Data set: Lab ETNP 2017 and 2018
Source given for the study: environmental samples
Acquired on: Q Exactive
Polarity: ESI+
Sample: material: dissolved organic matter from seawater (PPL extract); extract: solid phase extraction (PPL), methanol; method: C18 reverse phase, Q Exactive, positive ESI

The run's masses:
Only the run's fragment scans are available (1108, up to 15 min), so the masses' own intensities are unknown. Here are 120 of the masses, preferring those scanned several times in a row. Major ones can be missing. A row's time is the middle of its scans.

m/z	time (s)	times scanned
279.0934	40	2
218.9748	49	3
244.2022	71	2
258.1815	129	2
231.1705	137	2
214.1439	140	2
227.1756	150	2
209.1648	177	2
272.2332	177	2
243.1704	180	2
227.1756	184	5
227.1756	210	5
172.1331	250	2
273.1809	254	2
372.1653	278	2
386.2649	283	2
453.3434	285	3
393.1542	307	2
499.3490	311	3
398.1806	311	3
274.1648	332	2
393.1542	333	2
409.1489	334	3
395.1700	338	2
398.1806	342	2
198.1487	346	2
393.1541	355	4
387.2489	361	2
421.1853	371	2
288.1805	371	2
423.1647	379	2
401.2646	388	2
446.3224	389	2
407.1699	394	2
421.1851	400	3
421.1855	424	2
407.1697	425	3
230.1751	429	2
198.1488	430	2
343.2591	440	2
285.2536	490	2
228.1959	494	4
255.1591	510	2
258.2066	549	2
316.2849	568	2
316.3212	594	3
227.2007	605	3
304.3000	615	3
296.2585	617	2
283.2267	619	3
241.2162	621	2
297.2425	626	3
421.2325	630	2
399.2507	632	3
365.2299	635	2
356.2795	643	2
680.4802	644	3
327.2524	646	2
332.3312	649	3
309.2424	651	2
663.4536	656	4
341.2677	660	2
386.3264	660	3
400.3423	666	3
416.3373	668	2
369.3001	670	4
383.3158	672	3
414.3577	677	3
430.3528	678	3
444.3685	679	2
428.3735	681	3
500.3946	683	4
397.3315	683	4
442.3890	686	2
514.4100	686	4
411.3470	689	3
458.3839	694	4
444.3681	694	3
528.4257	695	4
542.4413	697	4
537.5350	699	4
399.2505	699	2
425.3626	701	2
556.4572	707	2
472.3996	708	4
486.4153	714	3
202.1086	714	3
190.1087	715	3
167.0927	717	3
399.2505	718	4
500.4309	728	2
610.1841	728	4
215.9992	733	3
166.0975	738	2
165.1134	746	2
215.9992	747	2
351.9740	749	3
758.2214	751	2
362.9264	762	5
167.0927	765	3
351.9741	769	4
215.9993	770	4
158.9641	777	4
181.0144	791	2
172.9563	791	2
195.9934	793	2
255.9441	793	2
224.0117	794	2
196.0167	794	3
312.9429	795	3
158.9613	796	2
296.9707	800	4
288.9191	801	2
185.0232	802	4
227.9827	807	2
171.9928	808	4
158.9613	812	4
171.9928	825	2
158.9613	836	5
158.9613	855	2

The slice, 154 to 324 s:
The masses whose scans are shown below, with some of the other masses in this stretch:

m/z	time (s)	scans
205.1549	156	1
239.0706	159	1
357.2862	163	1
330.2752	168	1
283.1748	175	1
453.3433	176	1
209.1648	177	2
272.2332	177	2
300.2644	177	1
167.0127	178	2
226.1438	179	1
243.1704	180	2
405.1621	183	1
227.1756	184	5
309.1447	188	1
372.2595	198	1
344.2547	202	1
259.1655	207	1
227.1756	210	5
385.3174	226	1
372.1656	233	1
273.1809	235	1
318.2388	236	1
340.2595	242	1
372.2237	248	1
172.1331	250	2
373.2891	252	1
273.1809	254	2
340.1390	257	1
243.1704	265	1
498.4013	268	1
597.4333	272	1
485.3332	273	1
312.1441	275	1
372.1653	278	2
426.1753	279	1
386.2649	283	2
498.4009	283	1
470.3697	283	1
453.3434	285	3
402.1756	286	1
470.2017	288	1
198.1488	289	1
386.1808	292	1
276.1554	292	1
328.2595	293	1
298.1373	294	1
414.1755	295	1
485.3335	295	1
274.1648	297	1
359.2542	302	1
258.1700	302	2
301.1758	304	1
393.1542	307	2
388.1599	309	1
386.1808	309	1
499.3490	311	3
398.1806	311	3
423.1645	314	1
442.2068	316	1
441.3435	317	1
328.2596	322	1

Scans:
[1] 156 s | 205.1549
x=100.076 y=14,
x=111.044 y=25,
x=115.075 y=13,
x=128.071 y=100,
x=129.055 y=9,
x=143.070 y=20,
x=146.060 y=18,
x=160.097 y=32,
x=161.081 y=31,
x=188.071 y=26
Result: C9H21N2O3+; most likely C9H17NO3 as [M+NH4]+. No structure assigned. Confidence 0.78.
Peaks:
- m/z 100.076 C5H10NO+ loss of C4H11NO2
- m/z 111.044 C6H7O2+
- m/z 115.075 C6H11O2+ loss of C3H10N2O
- m/z 128.071 C6H10NO2+
- m/z 160.097 C7H14NO3+ loss of C2H7N
Ranked candidates for C9H17NO3 [M+NH4]+:
- 7-(dimethylamino)-7-oxoheptanoic acid, CN(C)C(=O)CCCCCC(=O)O, p=13%
- something else, p=87%

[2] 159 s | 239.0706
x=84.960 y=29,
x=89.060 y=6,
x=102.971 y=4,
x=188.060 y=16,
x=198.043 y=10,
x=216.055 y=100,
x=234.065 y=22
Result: Likely calcium adduct ion: CaC9H15N2O3+. Confidence 0.63.

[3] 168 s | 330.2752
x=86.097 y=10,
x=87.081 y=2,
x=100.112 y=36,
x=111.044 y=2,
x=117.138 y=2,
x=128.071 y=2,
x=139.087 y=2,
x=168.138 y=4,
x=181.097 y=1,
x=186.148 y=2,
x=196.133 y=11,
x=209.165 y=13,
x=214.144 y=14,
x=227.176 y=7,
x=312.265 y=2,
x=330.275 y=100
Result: C17H36N3O3+; most likely C17H35N3O3 as [M+H]+. No structure assigned. Confidence 0.87.
Peaks:
- m/z 86.097 C5H12N+
- m/z 87.081 C5H11O+
- m/z 100.112 C6H14N+
- m/z 111.044 C6H7O2+
- m/z 117.138 C6H17N2+
- m/z 128.071 C6H10NO2+
- m/z 139.087 C7H11N2O+
- m/z 168.138 C10H18NO+ loss of C7H18N2O2
- m/z 181.097 C9H13N2O2+
- m/z 186.148 C10H20NO2+ loss of C7H16N2O
- m/z 214.144 C11H20NO3+ loss of C6H16N2
- m/z 227.176 C12H23N2O2+ loss of C5H13NO
- m/z 312.265 C17H34N3O2+ loss of H2O
- m/z 330.275 precursor

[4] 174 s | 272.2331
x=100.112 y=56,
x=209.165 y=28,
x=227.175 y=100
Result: Losses from the precursor: C2H7N to 227.175. Ranked ion formulas (unconfirmed): C14H30N3O2+ 0.88. Top candidate: [M+H]+ of C14H29N3O2. Under C14H30N3O2+: assigned product ions: 227.175 C12H23N2O2+, 209.165 C12H21N2O+, 100.112 C6H14N+.

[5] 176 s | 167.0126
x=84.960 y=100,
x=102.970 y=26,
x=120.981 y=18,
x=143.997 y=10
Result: Reads as inorganic or metal-containing ion. Confidence 0.80.

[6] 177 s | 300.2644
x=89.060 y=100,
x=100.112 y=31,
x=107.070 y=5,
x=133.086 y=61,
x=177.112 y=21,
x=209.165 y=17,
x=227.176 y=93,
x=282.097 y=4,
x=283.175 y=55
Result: By mass alone: 100.112 C6H14N+, 89.060 C4H9O2+. Possible markers: 89.060 (polyethylene glycol unit).

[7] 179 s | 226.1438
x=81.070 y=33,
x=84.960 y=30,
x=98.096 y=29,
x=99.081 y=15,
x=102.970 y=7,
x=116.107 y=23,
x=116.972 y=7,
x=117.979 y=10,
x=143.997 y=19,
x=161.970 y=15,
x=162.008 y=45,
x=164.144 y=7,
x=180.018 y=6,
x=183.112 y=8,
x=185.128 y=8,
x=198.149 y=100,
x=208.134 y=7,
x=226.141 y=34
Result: Best ion formula, uncertain: C12H20NO3+. Confidence 0.76.
Peaks:
- m/z 81.070 C6H9+ loss of C6H11NO3
- m/z 98.096 C6H12N+ loss of C6H8O3
- m/z 99.081 C6H11O+ loss of C6H9NO2
- m/z 116.107 C6H14NO+ loss of C6H6O2
- m/z 164.144 C11H18N+ loss of CH2O3
- m/z 198.149 C11H20NO2+ loss of CO
- m/z 208.134 C12H18NO2+ loss of H2O
- m/z 226.141 precursor

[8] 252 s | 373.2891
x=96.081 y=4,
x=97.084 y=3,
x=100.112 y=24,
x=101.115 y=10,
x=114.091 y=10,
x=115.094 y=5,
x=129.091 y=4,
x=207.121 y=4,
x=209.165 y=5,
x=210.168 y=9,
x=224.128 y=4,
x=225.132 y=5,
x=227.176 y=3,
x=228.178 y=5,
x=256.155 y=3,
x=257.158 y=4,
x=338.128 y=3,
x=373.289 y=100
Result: C19H38N3O4+; most likely C19H37N3O4 as [M+H]+. No structure assigned. What was isolated is the M+1 isotope of that ion. Confidence 0.81.

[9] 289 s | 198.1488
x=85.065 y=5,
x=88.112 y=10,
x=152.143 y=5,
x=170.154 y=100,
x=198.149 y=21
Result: Composition C11H20NO2+; not identified further. Confidence 1.00.
Peaks:
- m/z 85.065 C5H9O+ loss of C6H11NO
- m/z 88.112 C5H14N+ loss of C6H6O2
- m/z 152.143 C10H18N+ loss of CH2O2
- m/z 170.154 C10H20NO+ loss of CO
- m/z 198.149 precursor

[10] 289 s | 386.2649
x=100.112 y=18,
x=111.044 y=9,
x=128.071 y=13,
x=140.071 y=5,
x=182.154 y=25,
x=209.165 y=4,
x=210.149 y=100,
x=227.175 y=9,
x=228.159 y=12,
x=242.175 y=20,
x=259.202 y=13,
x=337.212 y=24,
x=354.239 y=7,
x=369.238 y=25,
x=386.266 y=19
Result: C19H36N3O5+; most likely C19H35N3O5 as [M+H]+. No structure assigned. Confidence 0.92.
Peaks:
- m/z 100.112 C6H14N+
- m/z 111.044 C6H7O2+
- m/z 128.071 C6H10NO2+
- m/z 140.071 C7H10NO2+
- m/z 182.154 C11H20NO+
- m/z 209.165 C12H21N2O+ loss of C7H15NO4
- m/z 210.149 C12H20NO2+ loss of C7H16N2O3
- m/z 227.175 C12H23N2O2+ loss of C7H13NO3
- m/z 228.159 C12H22NO3+ loss of C7H14N2O2
- m/z 242.175 C13H24NO3+ loss of C6H12N2O2
- m/z 259.202 C13H27N2O3+ loss of C6H9NO2
- m/z 337.212 C18H29N2O4+
- m/z 354.239 C18H32N3O4+ loss of CH4O
- m/z 369.238 C19H33N2O5+ loss of NH3
- m/z 386.266 precursor

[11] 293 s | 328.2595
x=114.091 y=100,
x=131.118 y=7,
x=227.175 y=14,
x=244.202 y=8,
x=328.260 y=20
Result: C17H34N3O3+; most likely C17H33N3O3 as [M+H]+. No structure assigned. Confidence 0.93. Class: Fatty Acyls.
Peaks:
- m/z 114.091 C6H12NO+
- m/z 131.118 C6H15N2O+ loss of C11H19NO2
- m/z 227.175 C12H23N2O2+ loss of C5H11NO
- m/z 244.202 C12H26N3O2+ loss of C5H8O
- m/z 328.260 precursor

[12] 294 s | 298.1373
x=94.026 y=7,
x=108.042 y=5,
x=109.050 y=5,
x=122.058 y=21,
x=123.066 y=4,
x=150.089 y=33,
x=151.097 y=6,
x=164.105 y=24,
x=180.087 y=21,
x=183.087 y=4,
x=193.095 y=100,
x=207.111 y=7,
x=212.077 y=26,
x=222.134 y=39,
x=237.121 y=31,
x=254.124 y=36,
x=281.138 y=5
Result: C11H21N3NaO5+; most likely C11H21N3O5 as [M+Na]+. No structure assigned. Another ion of the same compound would help confirm this. Confidence 0.87.
Peaks:
- m/z 94.026 C3H5NNaO+
- m/z 108.042 C4H7NNaO+ loss of C7H14N2O4
- m/z 109.050 C3H9O4+ loss of C8H12N3NaO
- m/z 122.058 C5H9NNaO+ loss of C6H12N2O4
- m/z 123.066 C4H11O4+ loss of C7H10N3NaO
- m/z 150.089 C7H13NNaO+ loss of C4H8N2O4
- m/z 151.097 C6H15O4+ loss of C5H6N3NaO
- m/z 164.105 C8H15NNaO+ loss of C3H6N2O4
- m/z 180.087 C6H14NO5+ loss of C5H7N2Na
- m/z 193.095 C8H14N2NaO2+ loss of C3H7NO3
- m/z 207.111 C9H16N2NaO2+ loss of C2H5NO3
- m/z 222.134 C9H20NO5+ loss of C2HN2Na
- m/z 237.121 C10H18N2NaO3+ loss of CH3NO2

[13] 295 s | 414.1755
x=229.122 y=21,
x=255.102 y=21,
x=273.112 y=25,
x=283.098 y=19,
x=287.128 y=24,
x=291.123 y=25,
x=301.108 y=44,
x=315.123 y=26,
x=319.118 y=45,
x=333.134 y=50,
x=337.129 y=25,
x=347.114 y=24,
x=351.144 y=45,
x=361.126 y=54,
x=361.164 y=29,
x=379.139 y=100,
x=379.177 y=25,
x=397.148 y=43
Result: C19H28NO9+; most likely C19H24O9 as [M+NH4]+. No structure assigned. Confidence 0.96.
Peaks:
- m/z 229.122 C15H17O2+ loss of C4H11NO7
- m/z 255.102 C16H15O3+
- m/z 273.112 C16H17O4+
- m/z 287.128 C17H19O4+
- m/z 291.123 C16H19O5+ loss of C3H9NO4
- m/z 301.108 C17H17O5+
- m/z 315.123 C18H19O5+
- m/z 319.118 C17H19O6+
- m/z 333.134 C18H21O6+
- m/z 337.129 C17H21O7+ loss of C2H7NO2
- m/z 347.114 C18H19O7+
- m/z 351.144 C18H23O7+ loss of CH5NO2
- m/z 379.139 C19H23O8+ loss of H2O + NH3

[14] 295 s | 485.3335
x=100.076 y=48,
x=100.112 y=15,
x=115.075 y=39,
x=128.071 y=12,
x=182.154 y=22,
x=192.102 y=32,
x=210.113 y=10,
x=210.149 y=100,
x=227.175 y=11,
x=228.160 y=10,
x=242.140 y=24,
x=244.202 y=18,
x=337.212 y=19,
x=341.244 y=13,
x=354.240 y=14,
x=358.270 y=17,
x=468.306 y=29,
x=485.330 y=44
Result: C24H45N4O6+; most likely C24H44N4O6 as [M+H]+. No structure assigned. Confidence 0.96.
Peaks:
- m/z 100.076 C5H10NO+
- m/z 100.112 C6H14N+
- m/z 115.075 C6H11O2+
- m/z 128.071 C6H10NO2+
- m/z 182.154 C11H20NO+
- m/z 192.102 C11H14NO2+
- m/z 210.113 C11H16NO3+
- m/z 210.149 C12H20NO2+
- m/z 227.175 C12H23N2O2+
- m/z 228.160 C12H22NO3+
- m/z 242.140 C12H20NO4+
- m/z 244.202 C12H26N3O2+
- m/z 337.212 C18H29N2O4+ loss of C6H16N2O2
- m/z 341.244 C18H33N2O4+ loss of C6H12N2O2
- m/z 354.240 C18H32N3O4+ loss of C6H13NO2
- m/z 358.270 C18H36N3O4+ loss of C6H9NO2
- m/z 468.306 C24H42N3O6+ loss of NH3
- m/z 485.330 precursor

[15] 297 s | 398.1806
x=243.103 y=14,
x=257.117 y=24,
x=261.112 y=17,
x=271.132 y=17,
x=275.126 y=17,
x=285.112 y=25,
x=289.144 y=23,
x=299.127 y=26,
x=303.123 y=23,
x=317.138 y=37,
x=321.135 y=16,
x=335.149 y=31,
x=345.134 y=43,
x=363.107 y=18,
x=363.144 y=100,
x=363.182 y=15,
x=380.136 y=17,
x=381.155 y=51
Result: C19H28NO8+; most likely C19H24O8 as [M+NH4]+. No structure assigned. Confidence 0.94.
Peaks:
- m/z 257.117 C16H17O3+
- m/z 261.112 C15H17O4+ loss of C4H11NO4
- m/z 271.132 C17H19O3+
- m/z 285.112 C17H17O4+
- m/z 289.144 C17H21O4+ loss of C2H7NO4
- m/z 299.127 C18H19O4+
- m/z 303.123 C17H19O5+
- m/z 317.138 C18H21O5+
- m/z 335.149 C18H23O6+ loss of CH5NO2
- m/z 345.134 C19H21O6+ loss of 2 H2O + NH3
- m/z 363.144 C19H23O7+ loss of H2O + NH3
- m/z 381.155 C19H25O8+ loss of NH3

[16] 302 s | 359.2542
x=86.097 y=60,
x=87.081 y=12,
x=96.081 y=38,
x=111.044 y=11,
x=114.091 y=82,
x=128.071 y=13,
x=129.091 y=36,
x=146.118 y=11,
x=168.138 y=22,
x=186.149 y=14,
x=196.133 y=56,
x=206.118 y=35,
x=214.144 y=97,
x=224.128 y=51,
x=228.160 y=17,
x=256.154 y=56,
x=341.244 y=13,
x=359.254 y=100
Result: C18H35N2O5+; most likely C18H34N2O5 as [M+H]+. No structure assigned. Confidence 0.98. Class: Fatty Acyls.
Peaks:
- m/z 86.097 C5H12N+
- m/z 87.081 C5H11O+
- m/z 96.081 C6H10N+
- m/z 111.044 C6H7O2+
- m/z 114.091 C6H12NO+
- m/z 128.071 C6H10NO2+
- m/z 129.091 C7H13O2+
- m/z 146.118 C7H16NO2+
- m/z 168.138 C10H18NO+ loss of C8H17NO4
- m/z 186.149 C10H20NO2+ loss of C8H15NO3
- m/z 196.133 C11H18NO2+ loss of C7H17NO3
- m/z 214.144 C11H20NO3+ loss of C7H15NO2
- m/z 228.160 C12H22NO3+ loss of C6H13NO2
- m/z 256.154 C13H22NO4+ loss of C5H13NO
- m/z 341.244 C18H33N2O4+ loss of H2O
- m/z 359.254 precursor

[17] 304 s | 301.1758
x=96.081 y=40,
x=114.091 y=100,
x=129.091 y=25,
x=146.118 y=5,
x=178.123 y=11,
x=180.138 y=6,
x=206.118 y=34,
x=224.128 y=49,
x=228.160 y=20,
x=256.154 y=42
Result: Composition C14H25N2O5+; not identified further. Confidence 0.96.
Peaks:
- m/z 96.081 C6H10N+
- m/z 114.091 C6H12NO+ loss of C8H13NO4
- m/z 129.091 C7H13O2+ loss of C7H12N2O3
- m/z 146.118 C7H16NO2+ loss of C7H9NO3
- m/z 178.123 C11H16NO+ loss of C3H9NO4
- m/z 180.138 C11H18NO+ loss of C3H7NO4
- m/z 206.118 C12H16NO2+
- m/z 224.128 C12H18NO3+ loss of C2H7NO2
- m/z 228.160 C12H22NO3+ loss of C2H3NO2
- m/z 256.154 C13H22NO4+ loss of CH3NO

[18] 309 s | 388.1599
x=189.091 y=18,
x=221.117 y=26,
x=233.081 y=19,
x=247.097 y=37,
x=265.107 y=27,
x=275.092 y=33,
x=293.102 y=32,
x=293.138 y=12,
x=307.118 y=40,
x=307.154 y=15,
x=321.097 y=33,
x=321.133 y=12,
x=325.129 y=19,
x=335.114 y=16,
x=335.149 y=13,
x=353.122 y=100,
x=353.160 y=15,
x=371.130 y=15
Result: C17H26NO9+; most likely C17H22O9 as [M+NH4]+. No structure assigned. Confidence 0.97. Class: Prenol lipids.
Peaks:
- m/z 189.091 C12H13O2+ loss of C5H13NO7
- m/z 221.117 C13H17O3+ loss of C4H9NO6
- m/z 247.097 C14H15O4+
- m/z 265.107 C14H17O5+ loss of C3H9NO4
- m/z 275.092 C15H15O5+
- m/z 293.102 C15H17O6+
- m/z 293.138 C16H21O5+ loss of CH5NO4
- m/z 307.118 C16H19O6+
- m/z 321.097 C16H17O7+
- m/z 325.129 C16H21O7+ loss of CH5NO2
- m/z 353.122 C17H21O8+ loss of H2O + NH3

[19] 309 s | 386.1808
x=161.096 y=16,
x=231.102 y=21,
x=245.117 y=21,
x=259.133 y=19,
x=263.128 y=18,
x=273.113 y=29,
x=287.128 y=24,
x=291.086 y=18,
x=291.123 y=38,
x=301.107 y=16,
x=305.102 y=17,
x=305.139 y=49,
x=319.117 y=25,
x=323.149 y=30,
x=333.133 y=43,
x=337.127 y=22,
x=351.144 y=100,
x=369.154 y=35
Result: C18H28NO8+; most likely C18H24O8 as [M+NH4]+. No structure assigned. Confidence 0.98.
Peaks:
- m/z 161.096 C11H13O+
- m/z 245.117 C15H17O3+
- m/z 259.133 C16H19O3+
- m/z 263.128 C15H19O4+ loss of C3H9NO4
- m/z 273.113 C16H17O4+
- m/z 287.128 C17H19O4+
- m/z 291.086 C15H15O6+
- m/z 291.123 C16H19O5+
- m/z 301.107 C17H17O5+
- m/z 305.102 C16H17O6+
- m/z 305.139 C17H21O5+
- m/z 319.117 C17H19O6+
- m/z 323.149 C17H23O6+ loss of CH5NO2
- m/z 333.133 C18H21O6+ loss of 2 H2O + NH3
- m/z 351.144 C18H23O7+ loss of H2O + NH3
- m/z 369.154 C18H25O8+ loss of NH3

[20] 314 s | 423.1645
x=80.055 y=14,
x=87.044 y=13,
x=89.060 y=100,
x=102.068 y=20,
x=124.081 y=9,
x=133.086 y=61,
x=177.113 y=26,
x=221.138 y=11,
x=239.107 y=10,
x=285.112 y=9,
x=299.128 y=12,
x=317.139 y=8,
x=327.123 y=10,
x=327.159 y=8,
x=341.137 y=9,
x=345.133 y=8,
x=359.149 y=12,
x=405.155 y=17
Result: C21H27O9+; most likely C21H26O9 as [M+H]+. No structure assigned. Confidence 0.95.
Peaks:
- m/z 87.044 C4H7O2+
- m/z 89.060 C4H9O2+
- m/z 133.086 C6H13O3+
- m/z 177.113 C8H17O4+
- m/z 221.138 C10H21O5+
- m/z 239.107 C16H15O2+ loss of C5H12O7
- m/z 285.112 C17H17O4+ loss of C4H10O5
- m/z 299.128 C18H19O4+ loss of C3H8O5
- m/z 317.139 C18H21O5+ loss of C3H6O4
- m/z 327.123 C19H19O5+
- m/z 327.159 C20H23O4+ loss of CH4O5
- m/z 345.133 C19H21O6+ loss of C2H6O3
- m/z 359.149 C20H23O6+ loss of CH2O2 + H2O
- m/z 405.155 C21H25O8+ loss of H2O

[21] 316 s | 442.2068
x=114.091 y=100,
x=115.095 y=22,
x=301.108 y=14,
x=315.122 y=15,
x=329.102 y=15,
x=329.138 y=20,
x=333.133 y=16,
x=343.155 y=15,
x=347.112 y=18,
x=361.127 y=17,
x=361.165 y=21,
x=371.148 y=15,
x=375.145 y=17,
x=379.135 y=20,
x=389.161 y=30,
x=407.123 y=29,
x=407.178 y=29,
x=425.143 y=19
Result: Composition C21H32NO9+; not identified further. Confidence 0.97.
Peaks:
- m/z 315.122 C18H19O5+
- m/z 329.102 C18H17O6+
- m/z 329.138 C19H21O5+
- m/z 333.133 C18H21O6+
- m/z 343.155 C20H23O5+
- m/z 347.112 C18H19O7+
- m/z 361.127 C19H21O7+
- m/z 361.165 C20H25O6+
- m/z 375.145 C20H23O7+
- m/z 389.161 C21H25O7+ loss of 2 H2O + NH3

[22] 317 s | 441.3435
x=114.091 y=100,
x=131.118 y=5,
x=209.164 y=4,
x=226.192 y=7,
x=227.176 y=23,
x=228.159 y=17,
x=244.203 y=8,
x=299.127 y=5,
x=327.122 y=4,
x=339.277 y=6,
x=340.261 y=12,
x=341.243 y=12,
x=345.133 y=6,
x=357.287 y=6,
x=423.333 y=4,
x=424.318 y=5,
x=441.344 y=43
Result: C23H45N4O4+; most likely C23H44N4O4 as [M+H]+. No structure assigned. Confidence 0.86.
Peaks:
- m/z 114.091 C6H12NO+
- m/z 131.118 C6H15N2O+
- m/z 209.164 C12H21N2O+
- m/z 226.192 C12H24N3O+
- m/z 227.176 C12H23N2O2+
- m/z 228.159 C12H22NO3+
- m/z 339.277 C18H35N4O2+ loss of C5H10O2
- m/z 340.261 C18H34N3O3+ loss of C5H11NO
- m/z 341.243 C18H33N2O4+ loss of C5H12N2
- m/z 357.287 C18H37N4O3+ loss of C5H8O
- m/z 423.333 C23H43N4O3+ loss of H2O
- m/z 424.318 C23H42N3O4+ loss of NH3
- m/z 441.344 precursor

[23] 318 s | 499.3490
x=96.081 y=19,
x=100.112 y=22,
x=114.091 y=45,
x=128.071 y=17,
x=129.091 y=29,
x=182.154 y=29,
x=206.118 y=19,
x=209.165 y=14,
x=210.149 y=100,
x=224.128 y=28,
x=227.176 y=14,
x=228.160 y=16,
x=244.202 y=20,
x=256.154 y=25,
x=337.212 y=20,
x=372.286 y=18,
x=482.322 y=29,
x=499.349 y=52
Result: Composition C25H47N4O6+; not identified further. Confidence 1.00.
Peaks:
- m/z 96.081 C6H10N+
- m/z 100.112 C6H14N+
- m/z 114.091 C6H12NO+
- m/z 128.071 C6H10NO2+
- m/z 129.091 C7H13O2+
- m/z 182.154 C11H20NO+
- m/z 206.118 C12H16NO2+
- m/z 209.165 C12H21N2O+
- m/z 210.149 C12H20NO2+
- m/z 224.128 C12H18NO3+
- m/z 227.176 C12H23N2O2+
- m/z 228.160 C12H22NO3+
- m/z 244.202 C12H26N3O2+
- m/z 256.154 C13H22NO4+
- m/z 337.212 C18H29N2O4+ loss of C7H18N2O2
- m/z 372.286 C19H38N3O4+ loss of C6H9NO2
- m/z 482.322 C25H44N3O6+ loss of NH3
- m/z 499.349 precursor

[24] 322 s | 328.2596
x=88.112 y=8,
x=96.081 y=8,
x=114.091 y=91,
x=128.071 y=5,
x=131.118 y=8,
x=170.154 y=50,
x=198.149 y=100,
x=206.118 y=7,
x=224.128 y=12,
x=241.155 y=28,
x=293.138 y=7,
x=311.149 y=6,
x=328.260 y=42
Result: C17H34N3O3+; most likely C17H33N3O3 as [M+H]+. No structure assigned. Confidence 0.93.
Peaks:
- m/z 88.112 C5H14N+
- m/z 96.081 C6H10N+
- m/z 114.091 C6H12NO+
- m/z 128.071 C6H10NO2+
- m/z 131.118 C6H15N2O+ loss of C11H19NO2
- m/z 170.154 C10H20NO+ loss of C7H14N2O2
- m/z 198.149 C11H20NO2+ loss of C6H14N2O
- m/z 241.155 C12H21N2O3+ loss of C5H13N
- m/z 328.260 precursor

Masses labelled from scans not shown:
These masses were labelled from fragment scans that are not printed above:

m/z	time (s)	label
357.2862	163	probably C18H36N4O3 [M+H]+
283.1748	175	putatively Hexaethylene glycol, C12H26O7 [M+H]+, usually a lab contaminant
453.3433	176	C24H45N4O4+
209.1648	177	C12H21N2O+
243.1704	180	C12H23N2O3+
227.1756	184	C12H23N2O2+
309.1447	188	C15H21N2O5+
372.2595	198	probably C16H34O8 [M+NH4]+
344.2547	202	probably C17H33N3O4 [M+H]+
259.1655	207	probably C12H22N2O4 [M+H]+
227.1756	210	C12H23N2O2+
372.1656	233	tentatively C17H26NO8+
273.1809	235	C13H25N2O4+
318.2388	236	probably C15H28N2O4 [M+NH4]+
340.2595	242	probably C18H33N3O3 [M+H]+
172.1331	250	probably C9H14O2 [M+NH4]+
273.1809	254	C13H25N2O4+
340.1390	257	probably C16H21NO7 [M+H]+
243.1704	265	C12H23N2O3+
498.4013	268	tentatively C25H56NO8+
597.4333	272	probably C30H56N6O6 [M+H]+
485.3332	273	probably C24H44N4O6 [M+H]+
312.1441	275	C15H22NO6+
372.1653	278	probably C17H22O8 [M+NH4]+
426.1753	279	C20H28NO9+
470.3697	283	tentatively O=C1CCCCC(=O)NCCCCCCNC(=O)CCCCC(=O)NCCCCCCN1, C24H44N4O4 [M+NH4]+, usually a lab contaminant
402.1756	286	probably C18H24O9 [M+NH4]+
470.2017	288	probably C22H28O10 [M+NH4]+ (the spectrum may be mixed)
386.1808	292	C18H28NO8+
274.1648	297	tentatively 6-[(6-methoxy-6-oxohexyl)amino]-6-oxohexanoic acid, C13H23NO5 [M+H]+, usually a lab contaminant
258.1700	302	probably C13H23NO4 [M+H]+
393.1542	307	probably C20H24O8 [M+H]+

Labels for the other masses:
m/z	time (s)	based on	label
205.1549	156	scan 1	probably C9H17NO3 [M+NH4]+
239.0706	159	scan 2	probably a calcium adduct ion
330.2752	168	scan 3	probably C17H35N3O3 [M+H]+
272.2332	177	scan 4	unlabelled
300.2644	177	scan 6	unlabelled
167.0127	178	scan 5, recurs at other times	probably an inorganic or metal-containing ion (perhaps background, or a peak's tail)
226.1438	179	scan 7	tentatively C12H20NO3+
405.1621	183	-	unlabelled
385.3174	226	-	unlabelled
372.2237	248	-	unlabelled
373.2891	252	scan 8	perhaps an isotope peak of C19H38N3O4+
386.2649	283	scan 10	probably C19H35N3O5 [M+H]+
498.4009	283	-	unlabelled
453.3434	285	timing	probably [M+H]+ of the molecule that gives 470.3697 (tentatively O=C1CCCCC(=O)NCCCCCCNC(=O)CCCCC(=O)NCCCCCCN1), usually a lab contaminant
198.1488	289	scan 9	C11H20NO2+
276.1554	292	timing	probably [M+H]+ of the molecule that gives 298.1373 (C11H21N3O5)
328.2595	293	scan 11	probably C17H33N3O3 [M+H]+
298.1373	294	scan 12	probably C11H21N3O5 [M+Na]+
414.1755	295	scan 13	probably C19H24O9 [M+NH4]+
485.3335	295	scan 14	probably C24H44N4O6 [M+H]+
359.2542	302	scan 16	probably C18H34N2O5 [M+H]+
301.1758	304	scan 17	C14H25N2O5+
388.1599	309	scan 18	probably C17H22O9 [M+NH4]+
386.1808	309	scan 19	probably C18H24O8 [M+NH4]+
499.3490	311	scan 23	C25H47N4O6+
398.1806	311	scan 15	probably C19H24O8 [M+NH4]+
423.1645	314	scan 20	probably C21H26O9 [M+H]+
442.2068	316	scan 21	C21H32NO9+
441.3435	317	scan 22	probably C23H44N4O4 [M+H]+
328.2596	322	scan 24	probably C17H33N3O3 [M+H]+

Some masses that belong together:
- At 283 s, 2 masses probably come from one molecule, tentatively O=C1CCCCC(=O)NCCCCCCNC(=O)CCCCC(=O)NCCCCCCN1 (C24H44N4O4), usually a lab contaminant: 470.3697 [M+NH4]+ and 453.3434 [M+H]+.
- At 294 s, 2 masses probably come from one molecule, C11H21N3O5: 298.1373 [M+Na]+ and 276.1554 [M+H]+.